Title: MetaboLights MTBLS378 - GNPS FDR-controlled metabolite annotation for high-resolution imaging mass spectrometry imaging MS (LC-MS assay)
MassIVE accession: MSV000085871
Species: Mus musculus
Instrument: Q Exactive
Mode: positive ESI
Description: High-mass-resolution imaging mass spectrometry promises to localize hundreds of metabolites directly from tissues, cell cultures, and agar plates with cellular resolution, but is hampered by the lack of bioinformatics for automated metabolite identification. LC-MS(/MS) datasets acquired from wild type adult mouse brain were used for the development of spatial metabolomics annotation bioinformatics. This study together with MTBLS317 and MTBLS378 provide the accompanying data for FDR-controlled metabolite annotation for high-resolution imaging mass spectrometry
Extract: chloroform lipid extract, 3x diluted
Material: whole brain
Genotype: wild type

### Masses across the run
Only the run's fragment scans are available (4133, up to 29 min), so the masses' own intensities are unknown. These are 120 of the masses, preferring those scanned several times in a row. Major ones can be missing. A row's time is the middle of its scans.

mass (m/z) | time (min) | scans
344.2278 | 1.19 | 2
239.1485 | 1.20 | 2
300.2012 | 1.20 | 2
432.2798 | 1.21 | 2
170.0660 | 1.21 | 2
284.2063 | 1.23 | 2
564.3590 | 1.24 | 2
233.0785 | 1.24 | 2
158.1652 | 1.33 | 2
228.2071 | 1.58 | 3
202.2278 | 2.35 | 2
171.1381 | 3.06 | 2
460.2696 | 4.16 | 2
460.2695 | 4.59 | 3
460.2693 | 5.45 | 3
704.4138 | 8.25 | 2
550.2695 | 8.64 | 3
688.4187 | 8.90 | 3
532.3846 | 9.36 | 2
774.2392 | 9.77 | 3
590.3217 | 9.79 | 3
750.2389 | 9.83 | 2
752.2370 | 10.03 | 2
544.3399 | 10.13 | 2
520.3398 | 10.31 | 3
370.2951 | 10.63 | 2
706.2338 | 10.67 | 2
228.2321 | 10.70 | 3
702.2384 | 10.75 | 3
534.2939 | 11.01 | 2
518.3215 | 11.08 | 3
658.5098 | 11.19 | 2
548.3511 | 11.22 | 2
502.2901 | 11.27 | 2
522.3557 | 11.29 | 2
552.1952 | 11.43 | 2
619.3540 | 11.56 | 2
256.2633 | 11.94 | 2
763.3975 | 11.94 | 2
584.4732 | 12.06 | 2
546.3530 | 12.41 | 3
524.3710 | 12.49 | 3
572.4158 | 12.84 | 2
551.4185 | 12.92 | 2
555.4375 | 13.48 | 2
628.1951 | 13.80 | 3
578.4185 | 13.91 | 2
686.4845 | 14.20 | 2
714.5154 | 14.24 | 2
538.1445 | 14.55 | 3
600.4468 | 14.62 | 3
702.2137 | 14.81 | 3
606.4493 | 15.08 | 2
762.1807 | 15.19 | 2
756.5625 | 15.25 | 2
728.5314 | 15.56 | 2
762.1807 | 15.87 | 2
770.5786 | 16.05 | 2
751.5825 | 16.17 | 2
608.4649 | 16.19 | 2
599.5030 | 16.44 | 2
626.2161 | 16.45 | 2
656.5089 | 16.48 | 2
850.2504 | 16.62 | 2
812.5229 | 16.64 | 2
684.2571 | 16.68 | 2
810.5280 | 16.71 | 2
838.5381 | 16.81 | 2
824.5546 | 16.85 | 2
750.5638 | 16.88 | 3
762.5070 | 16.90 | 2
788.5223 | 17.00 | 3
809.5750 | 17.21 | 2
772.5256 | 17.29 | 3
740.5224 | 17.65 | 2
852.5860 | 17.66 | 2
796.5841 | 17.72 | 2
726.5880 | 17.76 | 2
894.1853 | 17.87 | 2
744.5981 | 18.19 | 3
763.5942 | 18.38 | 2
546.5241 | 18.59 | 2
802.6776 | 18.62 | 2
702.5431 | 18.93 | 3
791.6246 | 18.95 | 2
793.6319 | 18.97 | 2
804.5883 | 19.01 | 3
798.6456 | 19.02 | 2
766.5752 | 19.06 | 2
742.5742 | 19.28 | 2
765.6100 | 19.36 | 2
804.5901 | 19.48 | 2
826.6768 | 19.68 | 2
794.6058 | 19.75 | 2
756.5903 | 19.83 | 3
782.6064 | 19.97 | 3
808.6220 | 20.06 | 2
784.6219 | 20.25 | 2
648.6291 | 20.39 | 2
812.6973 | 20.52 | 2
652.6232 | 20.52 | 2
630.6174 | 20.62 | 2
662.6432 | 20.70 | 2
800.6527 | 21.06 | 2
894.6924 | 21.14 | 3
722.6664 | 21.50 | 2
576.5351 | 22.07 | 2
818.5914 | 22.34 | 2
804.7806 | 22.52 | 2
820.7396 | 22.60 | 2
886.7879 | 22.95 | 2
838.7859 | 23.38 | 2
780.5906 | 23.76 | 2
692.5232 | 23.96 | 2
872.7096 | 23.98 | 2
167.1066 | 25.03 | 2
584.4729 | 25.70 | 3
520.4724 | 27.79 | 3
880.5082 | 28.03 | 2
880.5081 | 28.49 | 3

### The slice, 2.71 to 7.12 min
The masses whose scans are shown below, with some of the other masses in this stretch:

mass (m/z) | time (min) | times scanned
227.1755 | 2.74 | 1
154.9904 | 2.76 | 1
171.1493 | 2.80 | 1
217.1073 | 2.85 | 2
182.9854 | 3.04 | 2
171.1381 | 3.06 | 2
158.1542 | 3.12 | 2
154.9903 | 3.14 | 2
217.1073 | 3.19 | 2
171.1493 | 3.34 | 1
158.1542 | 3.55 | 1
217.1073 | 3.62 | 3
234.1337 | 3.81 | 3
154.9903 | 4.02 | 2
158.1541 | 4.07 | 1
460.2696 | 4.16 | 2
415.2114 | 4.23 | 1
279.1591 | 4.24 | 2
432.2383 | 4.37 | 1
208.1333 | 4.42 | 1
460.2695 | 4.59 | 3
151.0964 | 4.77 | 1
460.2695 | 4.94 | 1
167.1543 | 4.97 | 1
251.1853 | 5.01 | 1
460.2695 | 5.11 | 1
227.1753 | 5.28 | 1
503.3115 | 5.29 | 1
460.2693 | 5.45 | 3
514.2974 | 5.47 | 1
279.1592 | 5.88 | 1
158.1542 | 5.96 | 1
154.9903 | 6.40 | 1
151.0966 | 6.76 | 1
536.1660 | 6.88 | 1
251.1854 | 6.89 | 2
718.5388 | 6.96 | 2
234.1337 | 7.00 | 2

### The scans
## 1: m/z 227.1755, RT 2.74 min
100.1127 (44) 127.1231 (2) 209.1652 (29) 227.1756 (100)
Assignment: Ion formula C12H23N2O2+; adduct and structure open. (p = 0.99).
Peak assignments:
227.1756 = C12H23N2O2+ (precursor)
209.1652 = C12H21N2O+
100.1127 = C6H14N+

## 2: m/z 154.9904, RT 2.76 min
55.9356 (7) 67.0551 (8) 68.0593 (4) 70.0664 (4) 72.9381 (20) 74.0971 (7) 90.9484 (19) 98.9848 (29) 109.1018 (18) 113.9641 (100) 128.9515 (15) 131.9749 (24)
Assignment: Likely inorganic or metal-containing ion. (p = 0.80)

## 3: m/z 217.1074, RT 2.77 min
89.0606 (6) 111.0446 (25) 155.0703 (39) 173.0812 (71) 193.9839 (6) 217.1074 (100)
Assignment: Ion formula C10H17O5+; adduct and structure open. (p = 0.95).
Possible structures (probability):
0.14 bis(2-hydroxyethyl) hexanedioate, O=C(CCCCC(=O)OCCO)OCCO as [M+H-H2O]+
0.14 Lactone G (AA-DEG), O=C1CCCCC(=O)OCCOCCO1 as [M+H]+
0.10 6-[2-(2-hydroxyethoxy)ethoxy]-6-oxohexanoic acid, O=C(O)CCCCC(=O)OCCOCCO as [M+H-H2O]+
0.62 something else
Peak assignments:
217.1074 = C10H17O5+ (precursor)
173.0812 = C8H13O4+
155.0703 = C8H11O3+
111.0446 = C6H7O2+
89.0606 = C4H9O2+

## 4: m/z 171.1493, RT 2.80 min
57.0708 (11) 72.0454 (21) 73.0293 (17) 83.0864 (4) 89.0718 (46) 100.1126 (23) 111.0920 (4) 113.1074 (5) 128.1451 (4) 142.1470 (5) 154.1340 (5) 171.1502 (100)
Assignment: C9H19N2O+; most likely C9H18N2O as [M+H]+. No structure assigned. (p = 0.93).
Possible structures for C9H18N2O [M+H]+ (probability):
0.35 3-Cyclohexyl-1,1-dimethylurea, CN(C)C(=O)NC1CCCCC1
0.65 something else
Peak assignments:
171.1502 = C9H19N2O+ (precursor)
113.1074 = C6H13N2+
111.0920 = C6H11N2+
100.1126 = C6H14N+
89.0718 = C3H9N2O+
83.0864 = C6H11+
72.0454 = C3H6NO+
57.0708 = C4H9+

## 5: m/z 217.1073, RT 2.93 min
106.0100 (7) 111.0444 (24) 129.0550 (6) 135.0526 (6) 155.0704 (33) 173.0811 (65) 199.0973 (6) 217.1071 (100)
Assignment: [M+H]+ of C10H16O5; best candidate, uncertain: Lactone G (AA-DEG), O=C1CCCCC(=O)OCCOCCO1. A better scan would help confirm this. (p = 0.58).
Possible structures for C10H16O5 [M+H]+ (probability):
0.58 Lactone G (AA-DEG), O=C1CCCCC(=O)OCCOCCO1
0.42 something else
Peak assignments:
217.1071 = C10H17O5+ (precursor)
199.0973 = C10H15O4+
173.0811 = C8H13O4+
155.0704 = C8H11O3+
129.0550 = C6H9O3+
111.0444 = C6H7O2+

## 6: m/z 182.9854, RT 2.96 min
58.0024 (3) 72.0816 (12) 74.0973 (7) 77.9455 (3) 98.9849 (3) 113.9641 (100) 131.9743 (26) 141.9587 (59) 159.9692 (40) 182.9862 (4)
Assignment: Likely inorganic or metal-containing ion. (p = 0.80)

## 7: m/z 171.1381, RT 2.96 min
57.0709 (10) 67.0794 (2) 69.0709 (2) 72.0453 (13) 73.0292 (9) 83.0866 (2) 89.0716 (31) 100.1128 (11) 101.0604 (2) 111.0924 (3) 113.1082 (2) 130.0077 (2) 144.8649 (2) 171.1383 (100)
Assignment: Tentative composition C10H19O2+. A better scan would help confirm this.

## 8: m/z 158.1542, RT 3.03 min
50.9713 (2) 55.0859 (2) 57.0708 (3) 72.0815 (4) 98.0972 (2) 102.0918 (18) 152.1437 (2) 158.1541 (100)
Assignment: C9H20NO+; most likely C9H19NO as [M+H]+. No structure assigned. (p = 0.95).
Possible structures for C9H19NO [M+H]+ (probability):
0.14 N,N-dibutylformamide, CCCCN(C=O)CCCC
0.04 3-methyl-N-(2-methylpropyl)butanamide, CC(C)CNC(=O)CC(C)C
0.82 something else
Peak assignments:
158.1541 = C9H20NO+ (precursor)
102.0918 = C5H12NO+
98.0972 = C6H12N+
72.0815 = C4H10N+
57.0708 = C4H9+

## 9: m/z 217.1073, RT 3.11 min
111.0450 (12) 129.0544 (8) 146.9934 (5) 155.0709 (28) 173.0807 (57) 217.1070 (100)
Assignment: C10H17O5+; most likely C10H16O5 as [M+H]+. No structure assigned. (p = 0.72).
Peak assignments:
217.1070 = C10H17O5+ (precursor)
173.0807 = C8H13O4+
155.0709 = C8H11O3+
129.0544 = C6H9O3+
111.0450 = C6H7O2+

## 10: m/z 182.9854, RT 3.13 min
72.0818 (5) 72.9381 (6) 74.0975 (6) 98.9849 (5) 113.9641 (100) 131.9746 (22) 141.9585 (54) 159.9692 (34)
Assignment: Likely inorganic or metal-containing ion. (p = 0.80)

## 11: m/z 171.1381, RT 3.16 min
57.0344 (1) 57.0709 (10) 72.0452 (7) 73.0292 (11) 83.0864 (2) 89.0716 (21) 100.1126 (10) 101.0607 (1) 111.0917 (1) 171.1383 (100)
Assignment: Tentative composition C10H19O2+.

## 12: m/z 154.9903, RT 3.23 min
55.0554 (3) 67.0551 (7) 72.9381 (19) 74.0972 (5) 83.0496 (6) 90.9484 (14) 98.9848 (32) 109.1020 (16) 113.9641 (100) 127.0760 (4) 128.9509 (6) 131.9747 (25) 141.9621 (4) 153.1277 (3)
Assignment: Likely inorganic or metal-containing ion. (p = 0.80)

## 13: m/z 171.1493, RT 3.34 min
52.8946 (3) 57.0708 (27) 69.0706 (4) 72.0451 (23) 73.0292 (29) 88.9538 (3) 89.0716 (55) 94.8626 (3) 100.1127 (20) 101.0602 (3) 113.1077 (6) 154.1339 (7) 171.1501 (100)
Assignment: C9H19N2O+; most likely C9H18N2O as [M+H]+. No structure assigned. (p = 0.91).
Possible structures for C9H18N2O [M+H]+ (probability):
0.36 3-Cyclohexyl-1,1-dimethylurea, CN(C)C(=O)NC1CCCCC1
0.64 something else
Peak assignments:
171.1501 = C9H19N2O+ (precursor)
113.1077 = C6H13N2+
100.1127 = C6H14N+
89.0716 = C3H9N2O+
72.0451 = C3H6NO+
69.0706 = C5H9+
57.0708 = C4H9+

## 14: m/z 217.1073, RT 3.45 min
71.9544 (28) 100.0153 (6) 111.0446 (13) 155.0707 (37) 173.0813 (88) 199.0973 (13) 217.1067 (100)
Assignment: [M+H]+ of C10H16O5; best candidate, uncertain: Lactone G (AA-DEG), O=C1CCCCC(=O)OCCOCCO1. A better scan would help confirm this. (p = 0.58).
Possible structures for C10H16O5 [M+H]+ (probability):
0.58 Lactone G (AA-DEG), O=C1CCCCC(=O)OCCOCCO1
0.42 something else
Peak assignments:
217.1067 = C10H17O5+ (precursor)
199.0973 = C10H15O4+
173.0813 = C8H13O4+
155.0707 = C8H11O3+
111.0446 = C6H7O2+

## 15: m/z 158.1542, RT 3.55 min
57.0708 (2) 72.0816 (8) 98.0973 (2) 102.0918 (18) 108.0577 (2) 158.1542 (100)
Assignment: C9H20NO+; most likely C9H19NO as [M+H]+. No structure assigned. (p = 0.89).
Possible structures for C9H19NO [M+H]+ (probability):
0.37 N,N-dibutylformamide, CCCCN(C=O)CCCC
0.63 something else
Peak assignments:
158.1542 = C9H20NO+ (precursor)
102.0918 = C5H12NO+
98.0973 = C6H12N+
72.0816 = C4H10N+
57.0708 = C4H9+

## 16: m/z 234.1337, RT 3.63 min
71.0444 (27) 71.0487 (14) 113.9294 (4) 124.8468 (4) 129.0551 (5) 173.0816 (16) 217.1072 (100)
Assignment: Ion formula C10H20NO5+; adduct and structure open. (p = 1.00).
Peak assignments:
217.1072 = C10H17O5+
173.0816 = C8H13O4+
129.0551 = C6H9O3+
71.0487 = C4H7O+

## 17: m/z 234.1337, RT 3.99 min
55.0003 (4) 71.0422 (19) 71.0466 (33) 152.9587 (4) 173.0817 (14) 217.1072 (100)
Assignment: Ion formula C10H20NO5+; adduct and structure open. (p = 0.96).
Possible structures for C10H16O5 [M+NH4]+ (probability):
0.17 Lactone G (AA-DEG), O=C1CCCCC(=O)OCCOCCO1
0.09 (2-methyl-1-oxopropan-2-yl) 2-acetyloxy-2-methylpropanoate, CC(=O)OC(C)(C)C(=O)OC(C)(C)C=O
0.03 3-[5-(1,3-dioxolan-2-yl)oxolan-2-yl]propanoic acid, O=C(O)CCC1CCC(C2OCCO2)O1
0.71 something else
Peak assignments:
217.1072 = C10H17O5+
173.0817 = C8H13O4+

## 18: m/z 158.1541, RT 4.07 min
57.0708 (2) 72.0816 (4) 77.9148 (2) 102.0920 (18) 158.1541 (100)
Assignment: C9H20NO+; most likely C9H19NO as [M+H]+. No structure assigned. (p = 0.91).
Peak assignments:
158.1541 = C9H20NO+ (precursor)
102.0920 = C5H12NO+
72.0816 = C4H10N+
57.0708 = C4H9+

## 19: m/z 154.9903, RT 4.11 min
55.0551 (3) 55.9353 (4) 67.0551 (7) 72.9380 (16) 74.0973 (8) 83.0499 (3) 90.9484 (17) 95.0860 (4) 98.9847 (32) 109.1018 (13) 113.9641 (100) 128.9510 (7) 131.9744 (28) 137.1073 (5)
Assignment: Likely inorganic or metal-containing ion. (p = 0.80)

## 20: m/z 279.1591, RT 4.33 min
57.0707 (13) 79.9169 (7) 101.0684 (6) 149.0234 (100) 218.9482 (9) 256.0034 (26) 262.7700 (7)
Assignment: C16H23O4+; most likely C16H22O4 as [M+H]+. No structure assigned. (p = 0.98).
Peak assignments:
149.0234 = C8H5O3+
57.0707 = C4H9+

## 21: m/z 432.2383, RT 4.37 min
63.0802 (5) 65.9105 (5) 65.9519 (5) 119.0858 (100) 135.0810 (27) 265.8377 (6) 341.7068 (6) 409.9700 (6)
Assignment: Tentative composition C24H34NO6+. (p = 0.75).
Peak assignments:
135.0810 = C9H11O+
119.0858 = C9H11+

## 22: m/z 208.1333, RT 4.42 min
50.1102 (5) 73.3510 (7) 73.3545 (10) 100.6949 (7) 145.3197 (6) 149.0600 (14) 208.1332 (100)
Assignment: Ion formula C12H18NO2+; adduct and structure open. A better scan would help confirm this.

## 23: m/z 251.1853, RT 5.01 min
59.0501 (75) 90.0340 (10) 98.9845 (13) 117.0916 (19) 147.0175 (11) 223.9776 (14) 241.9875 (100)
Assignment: Ion formula C12H27O5+; adduct and structure open.

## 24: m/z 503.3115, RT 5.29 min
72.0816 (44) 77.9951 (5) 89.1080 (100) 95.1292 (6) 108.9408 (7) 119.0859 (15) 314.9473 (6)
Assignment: Low-mass fragments fit 119.0859 C9H11+, 89.1080 C4H13N2+. No confident formula. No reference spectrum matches.

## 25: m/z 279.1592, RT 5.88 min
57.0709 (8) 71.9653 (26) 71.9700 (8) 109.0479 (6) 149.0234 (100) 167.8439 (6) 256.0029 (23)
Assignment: C16H23O4+; most likely C16H22O4 as [M+H]+. No structure assigned. (p = 0.95). Class: Benzene and substituted derivatives.
Possible structures for C16H22O4 [M+H]+ (probability):
0.47 Dibutyl phthalate, CCCCOC(=O)c1ccccc1C(=O)OCCCC
0.08 Diisobutyl phthalate, CC(C)COC(=O)c1ccccc1C(=O)OCC(C)C
0.07 Octyl hydrogen phthalate, CCCCCCCCOC(=O)c1ccccc1C(=O)O
0.38 something else
Peak assignments:
149.0234 = C8H5O3+

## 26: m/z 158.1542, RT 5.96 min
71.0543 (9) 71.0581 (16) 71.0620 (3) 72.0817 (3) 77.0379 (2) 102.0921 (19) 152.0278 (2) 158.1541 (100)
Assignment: Ion formula C9H20NO+; adduct and structure open. A better scan would help confirm this.

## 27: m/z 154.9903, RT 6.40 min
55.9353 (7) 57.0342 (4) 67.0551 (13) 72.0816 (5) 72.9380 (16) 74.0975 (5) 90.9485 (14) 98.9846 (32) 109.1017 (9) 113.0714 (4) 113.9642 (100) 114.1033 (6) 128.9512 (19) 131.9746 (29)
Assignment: Likely inorganic or metal-containing ion. (p = 0.80)

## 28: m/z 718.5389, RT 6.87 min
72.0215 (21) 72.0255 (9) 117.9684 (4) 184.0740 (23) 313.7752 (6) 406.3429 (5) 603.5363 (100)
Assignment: Tentative composition C39H77NO8P+. (p = 0.81)

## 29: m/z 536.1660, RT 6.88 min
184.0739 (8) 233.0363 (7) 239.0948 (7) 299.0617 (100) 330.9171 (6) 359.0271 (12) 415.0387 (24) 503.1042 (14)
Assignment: Likely siloxane background ion. (p = 0.95)

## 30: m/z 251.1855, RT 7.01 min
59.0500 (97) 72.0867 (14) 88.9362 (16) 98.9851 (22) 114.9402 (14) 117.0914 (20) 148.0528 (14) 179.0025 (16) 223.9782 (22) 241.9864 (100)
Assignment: Ion formula C12H27O5+; adduct and structure open.

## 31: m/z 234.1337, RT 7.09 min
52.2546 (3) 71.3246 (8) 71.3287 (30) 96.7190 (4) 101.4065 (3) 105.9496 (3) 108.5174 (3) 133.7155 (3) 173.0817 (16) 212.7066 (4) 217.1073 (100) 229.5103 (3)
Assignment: Ion formula C10H20NO5+; adduct and structure open. (p = 0.98).
Possible structures for C10H16O5 [M+NH4]+ (probability):
0.13 Lactone G (AA-DEG), O=C1CCCCC(=O)OCCOCCO1
0.87 something else
Peak assignments:
217.1073 = C10H17O5+
173.0817 = C8H13O4+

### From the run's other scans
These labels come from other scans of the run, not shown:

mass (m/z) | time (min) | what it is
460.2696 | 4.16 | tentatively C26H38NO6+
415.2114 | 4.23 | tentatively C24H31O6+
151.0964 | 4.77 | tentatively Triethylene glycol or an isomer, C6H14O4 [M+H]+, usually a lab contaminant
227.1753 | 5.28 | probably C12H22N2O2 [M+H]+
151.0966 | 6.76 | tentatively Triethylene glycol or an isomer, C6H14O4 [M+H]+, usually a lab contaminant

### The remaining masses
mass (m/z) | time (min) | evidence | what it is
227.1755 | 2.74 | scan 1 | C12H23N2O2+
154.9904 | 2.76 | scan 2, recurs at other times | probably an inorganic or metal-containing ion (perhaps background, or a peak's tail)
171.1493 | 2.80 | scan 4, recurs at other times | probably C9H18N2O [M+H]+ (perhaps background, or a peak's tail)
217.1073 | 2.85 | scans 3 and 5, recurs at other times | tentatively Lactone G (AA-DEG), C10H16O5 [M+H]+, usually a lab contaminant (perhaps background, or a peak's tail)
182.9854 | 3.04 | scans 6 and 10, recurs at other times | probably an inorganic or metal-containing ion (perhaps background, or a peak's tail)
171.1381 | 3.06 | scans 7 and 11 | tentatively C10H19O2+
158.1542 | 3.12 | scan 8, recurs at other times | probably C9H19NO [M+H]+ (perhaps background, or a peak's tail)
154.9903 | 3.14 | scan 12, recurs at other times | probably an inorganic or metal-containing ion (perhaps background, or a peak's tail)
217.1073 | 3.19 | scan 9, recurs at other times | probably C10H16O5 [M+H]+ (perhaps background, or a peak's tail)
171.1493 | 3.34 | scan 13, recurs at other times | probably C9H18N2O [M+H]+ (perhaps background, or a peak's tail)
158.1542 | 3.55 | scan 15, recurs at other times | probably C9H19NO [M+H]+ (perhaps background, or a peak's tail)
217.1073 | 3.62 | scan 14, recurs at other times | tentatively Lactone G (AA-DEG), C10H16O5 [M+H]+, usually a lab contaminant (perhaps background, or a peak's tail)
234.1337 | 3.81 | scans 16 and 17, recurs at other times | C10H20NO5+ (perhaps background, or a peak's tail)
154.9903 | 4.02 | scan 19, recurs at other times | probably an inorganic or metal-containing ion (perhaps background, or a peak's tail)
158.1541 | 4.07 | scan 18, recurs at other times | probably C9H19NO [M+H]+ (perhaps background, or a peak's tail)
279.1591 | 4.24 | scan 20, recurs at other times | probably C16H22O4 [M+H]+ (perhaps background, or a peak's tail)
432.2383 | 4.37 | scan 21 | tentatively C24H34NO6+
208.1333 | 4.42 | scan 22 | probably C12H18NO2+
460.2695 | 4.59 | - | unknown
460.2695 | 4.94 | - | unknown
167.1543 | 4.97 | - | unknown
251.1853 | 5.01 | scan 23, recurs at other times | probably C12H27O5+ (perhaps background, or a peak's tail)
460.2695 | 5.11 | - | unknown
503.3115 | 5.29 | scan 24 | unknown
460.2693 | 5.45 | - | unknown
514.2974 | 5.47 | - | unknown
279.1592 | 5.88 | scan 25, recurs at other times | probably C16H22O4 [M+H]+ (perhaps background, or a peak's tail)
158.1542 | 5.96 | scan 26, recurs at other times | probably C9H20NO+ (perhaps background, or a peak's tail)
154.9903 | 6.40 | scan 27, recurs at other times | probably an inorganic or metal-containing ion (perhaps background, or a peak's tail)
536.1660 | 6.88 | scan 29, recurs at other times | probably a siloxane background ion (perhaps background, or a peak's tail)
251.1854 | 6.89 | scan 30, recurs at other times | probably C12H27O5+ (perhaps background, or a peak's tail)
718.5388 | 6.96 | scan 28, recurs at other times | tentatively C39H77NO8P+ (perhaps background, or a peak's tail)
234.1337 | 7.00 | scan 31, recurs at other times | C10H20NO5+ (perhaps background, or a peak's tail)